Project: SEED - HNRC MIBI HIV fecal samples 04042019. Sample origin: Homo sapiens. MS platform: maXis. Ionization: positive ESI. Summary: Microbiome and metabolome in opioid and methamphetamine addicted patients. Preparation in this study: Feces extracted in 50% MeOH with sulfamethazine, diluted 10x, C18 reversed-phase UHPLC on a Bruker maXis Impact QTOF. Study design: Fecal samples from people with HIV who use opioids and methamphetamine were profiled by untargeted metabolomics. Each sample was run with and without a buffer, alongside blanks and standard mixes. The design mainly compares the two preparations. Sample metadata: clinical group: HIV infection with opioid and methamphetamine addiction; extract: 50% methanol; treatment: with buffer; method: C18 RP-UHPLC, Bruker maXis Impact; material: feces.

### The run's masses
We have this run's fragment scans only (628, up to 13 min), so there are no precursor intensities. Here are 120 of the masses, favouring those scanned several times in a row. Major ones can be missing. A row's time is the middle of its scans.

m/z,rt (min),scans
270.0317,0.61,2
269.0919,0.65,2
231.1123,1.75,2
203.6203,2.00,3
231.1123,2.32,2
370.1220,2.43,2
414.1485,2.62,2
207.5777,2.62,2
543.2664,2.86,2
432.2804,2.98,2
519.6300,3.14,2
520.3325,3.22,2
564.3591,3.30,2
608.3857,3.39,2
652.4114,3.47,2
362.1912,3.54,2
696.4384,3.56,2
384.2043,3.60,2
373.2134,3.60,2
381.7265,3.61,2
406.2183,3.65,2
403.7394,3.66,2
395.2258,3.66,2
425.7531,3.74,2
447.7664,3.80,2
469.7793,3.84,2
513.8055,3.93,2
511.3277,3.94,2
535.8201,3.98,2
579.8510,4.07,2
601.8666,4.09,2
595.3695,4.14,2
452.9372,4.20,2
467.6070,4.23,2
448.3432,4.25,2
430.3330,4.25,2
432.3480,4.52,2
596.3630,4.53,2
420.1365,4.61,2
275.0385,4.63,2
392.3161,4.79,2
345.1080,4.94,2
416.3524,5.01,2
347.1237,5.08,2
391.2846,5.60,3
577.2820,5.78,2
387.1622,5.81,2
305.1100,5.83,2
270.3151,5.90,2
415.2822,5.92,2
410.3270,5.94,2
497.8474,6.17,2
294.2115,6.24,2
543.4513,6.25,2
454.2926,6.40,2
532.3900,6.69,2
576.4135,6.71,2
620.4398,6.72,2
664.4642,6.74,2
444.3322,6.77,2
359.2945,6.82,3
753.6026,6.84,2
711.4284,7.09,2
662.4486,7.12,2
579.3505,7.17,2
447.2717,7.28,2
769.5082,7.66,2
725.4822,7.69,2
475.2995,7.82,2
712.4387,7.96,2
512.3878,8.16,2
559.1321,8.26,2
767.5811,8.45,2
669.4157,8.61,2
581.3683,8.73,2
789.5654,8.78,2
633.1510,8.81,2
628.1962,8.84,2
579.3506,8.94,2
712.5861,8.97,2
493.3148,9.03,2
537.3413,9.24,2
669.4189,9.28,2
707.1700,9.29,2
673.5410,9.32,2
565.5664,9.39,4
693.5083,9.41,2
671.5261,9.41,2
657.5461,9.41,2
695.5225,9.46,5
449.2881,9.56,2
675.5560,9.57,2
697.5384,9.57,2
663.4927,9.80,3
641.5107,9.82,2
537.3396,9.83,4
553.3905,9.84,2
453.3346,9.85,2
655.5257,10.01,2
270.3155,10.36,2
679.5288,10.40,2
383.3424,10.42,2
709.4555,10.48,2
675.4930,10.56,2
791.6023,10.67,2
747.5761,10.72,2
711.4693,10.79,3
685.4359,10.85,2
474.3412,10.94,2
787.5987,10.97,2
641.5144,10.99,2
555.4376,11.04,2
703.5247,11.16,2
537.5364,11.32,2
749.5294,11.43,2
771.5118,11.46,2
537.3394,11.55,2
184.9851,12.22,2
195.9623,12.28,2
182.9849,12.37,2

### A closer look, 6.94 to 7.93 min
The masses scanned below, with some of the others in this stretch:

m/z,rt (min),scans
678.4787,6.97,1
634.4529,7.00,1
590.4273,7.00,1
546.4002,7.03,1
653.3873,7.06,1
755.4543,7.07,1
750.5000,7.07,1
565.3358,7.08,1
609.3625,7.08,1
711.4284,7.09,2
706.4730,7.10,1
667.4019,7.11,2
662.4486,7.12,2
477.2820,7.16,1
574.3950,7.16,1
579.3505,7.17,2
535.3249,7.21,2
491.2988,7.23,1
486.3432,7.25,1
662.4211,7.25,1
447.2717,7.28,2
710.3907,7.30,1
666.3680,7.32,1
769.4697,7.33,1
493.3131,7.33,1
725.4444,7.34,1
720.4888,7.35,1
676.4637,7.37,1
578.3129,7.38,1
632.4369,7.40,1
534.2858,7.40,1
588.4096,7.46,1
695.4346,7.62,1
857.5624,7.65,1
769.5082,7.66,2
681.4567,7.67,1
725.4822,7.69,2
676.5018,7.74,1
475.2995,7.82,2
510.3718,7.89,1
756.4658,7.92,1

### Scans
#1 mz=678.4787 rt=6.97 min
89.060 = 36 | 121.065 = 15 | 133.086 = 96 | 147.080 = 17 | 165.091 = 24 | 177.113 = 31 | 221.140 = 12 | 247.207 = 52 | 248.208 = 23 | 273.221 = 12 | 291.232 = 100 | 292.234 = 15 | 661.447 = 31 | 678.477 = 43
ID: Tentatively CCCCCCCCCc1ccc(OCCOCCOCCOCCOCCOCCOCCOCCOCCOCCO)cc1 or a related isomer (C35H64O11, [M+NH4]+). Estimated probability 0.51.
Candidates for C35H64O11 [M+NH4]+, with the chance of each: CCCCCCCCCc1ccc(OCCOCCOCCOCCOCCOCCOCCOCCOCCOCCO)cc1 27% | CCCCCCC(C)(C)c1ccc(OCCOCCOCCOCCOCCOCCOCCOCCOCCOCCO)cc1 16% | CC(C)CC(C)CC(C)c1ccc(OCCOCCOCCOCCOCCOCCOCCOCCOCCOCCO)cc1 4% | none of these 53%
Peak formulas, by exact mass: 678.477 = precursor | 291.232 = C19H31O2+ | 273.221 = C19H29O+ | 221.140 = C13H19NO2+• | 165.091 = C10H13O2+ | 147.080 = C10H11O+ | 133.086 = C6H13O3+ | 121.065 = C8H9O+ | 89.060 = C4H9O2+

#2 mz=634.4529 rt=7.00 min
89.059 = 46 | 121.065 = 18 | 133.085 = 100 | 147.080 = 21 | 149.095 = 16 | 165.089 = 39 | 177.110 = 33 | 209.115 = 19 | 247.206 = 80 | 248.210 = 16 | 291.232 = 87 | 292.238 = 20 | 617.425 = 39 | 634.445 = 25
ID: Tentatively Nonoxynol-9, CCCCCCCCCc1ccc(OCCOCCOCCOCCOCCOCCOCCOCCOCCO)cc1 (C33H60O10, [M+NH4]+). Estimated probability 0.53. Likely class: Phenol ethers.
Candidates for C33H60O10 [M+NH4]+, with the chance of each: Nonoxynol-9, CCCCCCCCCc1ccc(OCCOCCOCCOCCOCCOCCOCCOCCOCCO)cc1 53% | CCC(C)CCC(CC)c1ccc(OCCOCCOCCOCCOCCOCCOCCOCCOCCO)cc1 7% | CCC(C)CC(C)(CC)c1ccc(OCCOCCOCCOCCOCCOCCOCCOCCOCCO)cc1 6% | CCCCCCC(C)(C)c1ccc(OCCOCCOCCOCCOCCOCCOCCOCCOCCO)cc1 5% | none of these 29%
Peak formulas, by exact mass: 634.445 = precursor | 617.425 = C33H61O10+ loss of NH3 | 247.206 = C17H27O+ | 149.095 = C10H13O+ | 147.080 = C10H11O+ | 133.085 = C6H13O3+ | 121.065 = C8H9O+ | 89.059 = C4H9O2+

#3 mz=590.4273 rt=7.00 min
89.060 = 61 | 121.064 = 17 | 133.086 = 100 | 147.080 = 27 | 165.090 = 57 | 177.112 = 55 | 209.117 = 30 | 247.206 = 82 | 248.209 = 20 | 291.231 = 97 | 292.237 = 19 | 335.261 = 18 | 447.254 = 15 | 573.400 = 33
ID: Tentatively CCCCCCCCCc1ccc(OCCOCCOCCOCCOCCOCCOCCOCCO)cc1 or a related isomer (C31H56O9, [M+NH4]+). Estimated probability 0.52.
Candidates for C31H56O9 [M+NH4]+, with the chance of each: CCCCCCC(C)(C)c1ccc(OCCOCCOCCOCCOCCOCCOCCOCCO)cc1 19% | CCCCCCCCCc1ccc(OCCOCCOCCOCCOCCOCCOCCOCCO)cc1 19% | none of these 62%
Peak formulas, by exact mass: 573.400 = C31H57O9+ loss of NH3 | 291.231 = C19H31O2+ | 209.117 = C12H17O3+ | 165.090 = C10H13O2+ | 147.080 = C10H11O+ | 121.064 = C8H9O+

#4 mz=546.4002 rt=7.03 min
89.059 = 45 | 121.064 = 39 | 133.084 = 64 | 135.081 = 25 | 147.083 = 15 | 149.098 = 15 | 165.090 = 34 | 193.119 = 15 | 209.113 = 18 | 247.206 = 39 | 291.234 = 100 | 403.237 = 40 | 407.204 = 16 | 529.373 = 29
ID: Composition C29H56NO8+; not identified further. A better scan would help confirm this.

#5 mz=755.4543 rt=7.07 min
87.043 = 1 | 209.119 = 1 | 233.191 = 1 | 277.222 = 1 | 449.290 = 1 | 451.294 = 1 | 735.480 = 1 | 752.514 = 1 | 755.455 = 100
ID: Composition C38H68NaO13+; not identified further. This ion alone may not settle the call.

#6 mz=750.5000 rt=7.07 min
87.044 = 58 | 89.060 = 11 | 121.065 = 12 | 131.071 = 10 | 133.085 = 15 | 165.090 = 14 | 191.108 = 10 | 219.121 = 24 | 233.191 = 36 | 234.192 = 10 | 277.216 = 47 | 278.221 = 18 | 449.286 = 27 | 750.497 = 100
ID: Tentatively CCCCCCCCc1ccc(OCCOCCOCCOCCOCCOCCOCCOCCOCCOCCOCCOC(C)=O)cc1 or a related isomer (C38H68O13, [M+NH4]+). Estimated probability 0.51.
Peak formulas, by exact mass: 750.497 = precursor | 277.216 = C18H29O2+ | 165.090 = C10H13O2+ | 133.085 = C6H13O3+ | 131.071 = C6H11O3+ | 121.065 = C8H9O+ | 89.060 = C4H9O2+ | 87.044 = C4H7O2+

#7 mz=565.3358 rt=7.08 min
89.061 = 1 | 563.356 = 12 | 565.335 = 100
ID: Best ion formula, uncertain: C29H50NaO9+. This ion alone may not settle the call.

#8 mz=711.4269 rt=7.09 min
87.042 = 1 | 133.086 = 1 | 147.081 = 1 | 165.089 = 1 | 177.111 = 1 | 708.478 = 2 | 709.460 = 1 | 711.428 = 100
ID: Best ion formula, uncertain: C36H64NaO12+. This ion alone may not settle the call.

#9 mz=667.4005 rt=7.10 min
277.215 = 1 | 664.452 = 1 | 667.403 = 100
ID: Composition C34H60NaO11+; not identified further. This ion alone may not settle the call.

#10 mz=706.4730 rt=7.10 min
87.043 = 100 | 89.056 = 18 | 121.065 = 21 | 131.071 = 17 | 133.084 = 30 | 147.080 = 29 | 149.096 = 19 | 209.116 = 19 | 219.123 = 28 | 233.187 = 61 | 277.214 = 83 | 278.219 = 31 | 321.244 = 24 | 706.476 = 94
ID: Low-mass fragments fit 149.096 C10H13O+, 87.043 C4H7O2+.

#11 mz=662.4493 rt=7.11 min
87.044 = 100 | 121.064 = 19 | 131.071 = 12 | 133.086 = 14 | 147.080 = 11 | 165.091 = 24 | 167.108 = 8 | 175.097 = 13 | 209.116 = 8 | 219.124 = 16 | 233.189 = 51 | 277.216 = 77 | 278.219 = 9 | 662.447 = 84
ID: Tentatively CCCCCCCCc1ccc(OCCOCCOCCOCCOCCOCCOCCOCCOCCOC(C)=O)cc1 or a related isomer (C34H60O11, [M+NH4]+). Estimated probability 0.52.
Candidates for C34H60O11 [M+NH4]+, with the chance of each: CCCCCCCCc1ccc(OCCOCCOCCOCCOCCOCCOCCOCCOCCOC(C)=O)cc1 22% | CC(=O)OCCOCCOCCOCCOCCOCCOCCOCCOCCOc1ccc(C(C)(C)CC(C)(C)C)cc1 (in silico) 6% | none of these 72%
Peak formulas, by exact mass: 662.447 = precursor | 277.216 = C18H29O2+ | 233.189 = C16H25O+ | 219.124 = C13H17NO2+• | 209.116 = C12H17O3+ | 165.091 = C10H13O2+ | 147.080 = C10H11O+ | 133.086 = C6H13O3+ | 121.064 = C8H9O+ | 87.044 = C4H7O2+

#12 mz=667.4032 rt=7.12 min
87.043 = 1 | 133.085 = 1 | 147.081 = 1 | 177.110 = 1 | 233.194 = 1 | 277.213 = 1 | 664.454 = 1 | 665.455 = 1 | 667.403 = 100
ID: Appears at about the same time as scan 11, and together they fit one molecule, C34H60O11, as [M+NH4]+ there and [M+Na]+ here. So this ion is probably C34H60NaO11+.

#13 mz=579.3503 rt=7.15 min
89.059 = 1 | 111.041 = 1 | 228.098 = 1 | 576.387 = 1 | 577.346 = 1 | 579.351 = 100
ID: C30H52NaO9+; most likely C30H52O9 as [M+Na]+. No structure assigned. This ion alone may not settle the call. Estimated probability 0.92.
Peak formulas, by exact mass: 228.098 = C11H16O5+• | 111.041 = C4H8NaO2+ | 89.059 = C4H9O2+

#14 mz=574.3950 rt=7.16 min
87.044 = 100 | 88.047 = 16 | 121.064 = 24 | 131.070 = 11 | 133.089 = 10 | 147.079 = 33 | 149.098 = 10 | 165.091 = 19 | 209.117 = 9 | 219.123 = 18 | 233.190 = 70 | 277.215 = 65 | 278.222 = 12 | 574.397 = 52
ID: Comes out with scan 13, and the two masses fit one molecule, C30H52O9, as [M+Na]+ there and [M+NH4]+ here. Without that clue: Low-mass fragments fit 131.070 C6H11O3+, 87.044 C4H7O2+.

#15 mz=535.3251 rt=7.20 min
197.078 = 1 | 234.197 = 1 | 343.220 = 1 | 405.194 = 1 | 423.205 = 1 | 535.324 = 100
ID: Best ion formula, uncertain: C28H48NaO8+.

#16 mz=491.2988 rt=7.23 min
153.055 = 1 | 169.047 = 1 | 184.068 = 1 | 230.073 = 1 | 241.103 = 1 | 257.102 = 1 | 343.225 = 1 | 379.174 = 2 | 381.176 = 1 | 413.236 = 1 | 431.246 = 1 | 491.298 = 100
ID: Best ion formula, uncertain: C26H44NaO7+. A better scan would help confirm this.

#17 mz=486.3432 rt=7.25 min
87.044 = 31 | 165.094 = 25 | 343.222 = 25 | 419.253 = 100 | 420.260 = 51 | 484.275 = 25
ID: Best ion formula, uncertain: C26H48NO7+. This ion alone may not settle the call. Some main peaks are unassigned, so the spectrum may be mixed.

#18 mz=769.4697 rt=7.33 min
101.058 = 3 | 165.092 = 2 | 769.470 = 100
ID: Composition C39H70NaO13+; not identified further. This ion alone may not settle the call.

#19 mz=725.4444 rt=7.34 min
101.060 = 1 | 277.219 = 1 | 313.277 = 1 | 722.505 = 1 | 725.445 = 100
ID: Best ion formula, uncertain: C43H67O5P2+. A better scan would help confirm this.

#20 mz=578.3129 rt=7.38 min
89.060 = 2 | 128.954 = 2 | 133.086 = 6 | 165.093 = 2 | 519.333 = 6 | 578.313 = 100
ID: Best ion formula, uncertain: C29H49NNaO7S+. This ion alone may not settle the call.

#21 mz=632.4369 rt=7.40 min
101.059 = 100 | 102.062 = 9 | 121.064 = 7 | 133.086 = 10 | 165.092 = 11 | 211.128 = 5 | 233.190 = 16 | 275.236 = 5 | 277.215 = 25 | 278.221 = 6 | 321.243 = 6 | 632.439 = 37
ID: C33H62NO10+; most likely C33H58O10 as [M+NH4]+. No structure assigned. Estimated probability 0.98.
Candidates for C33H58O10 [M+NH4]+, with the chance of each: CCC(=O)OCCOCCOCCOCCOCCOCCOCCOCCOc1ccc(C(C)(C)CC(C)(C)C)cc1 (in silico) 8% | CCCCCCCCc1ccc(OCCOCCOCCOCCOCCOCCOCCOCCC(=O)OCC)cc1 3% | none of these 89%
Peak formulas, by exact mass: 632.439 = precursor | 277.215 = C18H29O2+ | 275.236 = C19H31O+ | 133.086 = C6H13O3+ | 121.064 = C8H9O+ | 101.059 = C5H9O2+

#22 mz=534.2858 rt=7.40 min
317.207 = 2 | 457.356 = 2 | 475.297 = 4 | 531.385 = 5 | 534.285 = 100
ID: Best ion formula, uncertain: C27H45NNaO6S+.

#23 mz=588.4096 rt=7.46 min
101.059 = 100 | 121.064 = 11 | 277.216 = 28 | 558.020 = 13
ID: Best ion formula, uncertain: C31H58NO9+. A better scan would help confirm this. Estimated probability 0.80.
Peak formulas, by exact mass: 277.216 = C18H29O2+ | 121.064 = C8H9O+ | 101.059 = C5H9O2+

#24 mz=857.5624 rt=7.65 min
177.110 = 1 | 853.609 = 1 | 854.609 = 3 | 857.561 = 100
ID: Best ion formula, uncertain: C44H82NaO14+. This ion alone may not settle the call.

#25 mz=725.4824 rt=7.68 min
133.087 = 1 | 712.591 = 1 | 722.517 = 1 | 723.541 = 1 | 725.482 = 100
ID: Best ion formula, uncertain: C40H69O11+.

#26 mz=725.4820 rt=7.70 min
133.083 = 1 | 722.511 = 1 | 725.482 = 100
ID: Composition C38H70NaO11+; not identified further. This ion alone may not settle the call.

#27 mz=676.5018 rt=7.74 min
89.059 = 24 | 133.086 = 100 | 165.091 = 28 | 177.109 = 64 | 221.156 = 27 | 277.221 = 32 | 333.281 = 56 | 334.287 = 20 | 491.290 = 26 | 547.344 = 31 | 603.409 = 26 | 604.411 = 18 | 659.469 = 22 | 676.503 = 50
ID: C36H70NO10+; most likely C36H66O10 as [M+NH4]+. No structure assigned. Estimated probability 0.95.
Peak formulas, by exact mass: 676.503 = precursor | 659.469 = C36H67O10+ loss of NH3 | 603.409 = C32H59O10+ loss of C4H11N | 547.344 = C28H51O10+ loss of C8H19N | 165.091 = C10H13O2+

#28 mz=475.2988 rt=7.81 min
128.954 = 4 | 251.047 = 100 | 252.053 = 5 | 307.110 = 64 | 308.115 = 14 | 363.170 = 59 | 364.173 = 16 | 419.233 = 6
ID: C28H44O4P+; most likely C28H43O4P as [M+H]+. No structure assigned. Estimated probability 0.90. Likely class: Organic phosphoric acids and derivatives.
Peak formulas, by exact mass: 419.233 = C24H36O4P+ loss of C4H8 | 363.170 = C20H28O4P+ loss of C8H16 | 251.047 = C12H12O4P+

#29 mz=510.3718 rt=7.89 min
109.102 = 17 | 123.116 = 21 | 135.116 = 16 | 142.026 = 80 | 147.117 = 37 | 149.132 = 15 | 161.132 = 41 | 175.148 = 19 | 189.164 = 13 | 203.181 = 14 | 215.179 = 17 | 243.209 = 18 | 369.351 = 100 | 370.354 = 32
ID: C29H53NO4P+; most likely C29H52NO4P as [M+H]+. No structure assigned. Estimated probability 0.73. Likely class: Steroids and steroid derivatives.
Candidates for C29H52NO4P [M+H]+, with the chance of each: CC(C)CCCC(C)C1CCC2C3CC=C4CC(OP(=O)(O)OCCN)CCC4(C)C3CCC12C 22% | CC(C)CCCC(C)C1CCC2C3CC=C4CC(NCCOP(=O)(O)O)CCC4(C)C3CCC12C (in silico) 4% | none of these 74%
Peak formulas, by exact mass: 369.351 = C27H45+ loss of C2H8NO4P | 243.209 = C18H27+ | 215.179 = C16H23+ | 189.164 = C14H21+ | 175.148 = C13H19+ | 161.132 = C12H17+ | 149.132 = C11H17+ | 147.117 = C11H15+ | 142.026 = C2H9NO4P+ | 135.116 = C10H15+ | 123.116 = C9H15+

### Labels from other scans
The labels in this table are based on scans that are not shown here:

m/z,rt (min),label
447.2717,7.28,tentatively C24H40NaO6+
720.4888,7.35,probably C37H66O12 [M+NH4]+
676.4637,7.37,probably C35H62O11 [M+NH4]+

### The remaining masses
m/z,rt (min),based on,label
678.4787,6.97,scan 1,"tentatively CCCCCCCCCc1ccc(OCCOCCOCCOCCOCCOCCOCCOCCOCCOCCO)cc1 or an isomer, C35H64O11 [M+NH4]+, usually a lab contaminant"
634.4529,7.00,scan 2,"tentatively Nonoxynol-9, C33H60O10 [M+NH4]+, usually a lab contaminant"
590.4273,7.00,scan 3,"tentatively CCCCCCCCCc1ccc(OCCOCCOCCOCCOCCOCCOCCOCCO)cc1 or an isomer, C31H56O9 [M+NH4]+, usually a lab contaminant"
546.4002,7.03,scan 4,probably C29H56NO8+
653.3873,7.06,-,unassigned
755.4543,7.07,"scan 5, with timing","probably [M+Na]+ of the molecule that gives 750.5000 (C38H68O13), usually a lab contaminant"
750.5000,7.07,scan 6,"tentatively CCCCCCCCc1ccc(OCCOCCOCCOCCOCCOCCOCCOCCOCCOCCOCCOC(C)=O)cc1 or an isomer, C38H68O13 [M+NH4]+, usually a lab contaminant"
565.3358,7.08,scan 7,tentatively C29H50NaO9+
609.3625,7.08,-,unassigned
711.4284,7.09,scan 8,tentatively C36H64NaO12+
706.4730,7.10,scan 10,unassigned
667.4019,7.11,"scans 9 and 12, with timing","probably [M+Na]+ of the molecule that gives 662.4486 (C34H60O11), usually a lab contaminant"
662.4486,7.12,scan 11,"tentatively CCCCCCCCc1ccc(OCCOCCOCCOCCOCCOCCOCCOCCOCCOC(C)=O)cc1 or an isomer, C34H60O11 [M+NH4]+, usually a lab contaminant"
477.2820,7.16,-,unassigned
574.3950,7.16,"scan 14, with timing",probably [M+NH4]+ of the molecule that gives 579.3505 (C30H52O9)
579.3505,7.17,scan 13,probably C30H52O9 [M+Na]+
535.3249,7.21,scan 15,tentatively C28H48NaO8+
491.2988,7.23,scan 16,tentatively C26H44NaO7+
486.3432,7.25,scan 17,tentatively C26H48NO7+ (the spectrum may be mixed)
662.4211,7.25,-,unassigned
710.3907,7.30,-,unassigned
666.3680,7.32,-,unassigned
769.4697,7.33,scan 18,probably C39H70NaO13+
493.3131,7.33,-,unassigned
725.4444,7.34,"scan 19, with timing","tentatively C43H67O5P2+, though it may just be [M+Na]+ of the molecule that gives 720.4888 (C37H66O12)"
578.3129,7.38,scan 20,tentatively C29H49NNaO7S+
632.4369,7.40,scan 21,probably C33H58O10 [M+NH4]+
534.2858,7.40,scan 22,tentatively C27H45NNaO6S+
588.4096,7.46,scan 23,tentatively C31H58NO9+
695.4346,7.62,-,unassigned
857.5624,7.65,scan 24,tentatively C44H82NaO14+
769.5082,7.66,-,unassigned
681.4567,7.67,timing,probably [M+Na]+ of the molecule that gives 676.5018 (C36H66O10)
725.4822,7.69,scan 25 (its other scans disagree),tentatively C40H69O11+
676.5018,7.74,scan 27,probably C36H66O10 [M+NH4]+
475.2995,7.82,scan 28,probably C28H43O4P [M+H]+
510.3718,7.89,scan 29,probably C29H52NO4P [M+H]+
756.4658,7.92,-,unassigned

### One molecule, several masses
- At 7.07 min, 2 masses probably come from one molecule, tentatively CCCCCCCCc1ccc(OCCOCCOCCOCCOCCOCCOCCOCCOCCOCCOCCOC(C)=O)cc1 or an isomer (C38H68O13), usually a lab contaminant: 750.5000 [M+NH4]+ and 755.4543 [M+Na]+.
- At 7.12 min, 2 masses probably come from one molecule, tentatively CCCCCCCCc1ccc(OCCOCCOCCOCCOCCOCCOCCOCCOCCOC(C)=O)cc1 or an isomer (C34H60O11), usually a lab contaminant: 662.4486 [M+NH4]+ and 667.4019 [M+Na]+.
- At 7.17 min, 2 masses probably come from one molecule, C30H52O9: 579.3505 [M+Na]+ and 574.3950 [M+NH4]+.
- At 7.74 min, 2 masses probably come from one molecule, C36H66O10: 676.5018 [M+NH4]+ and 681.4567 [M+Na]+.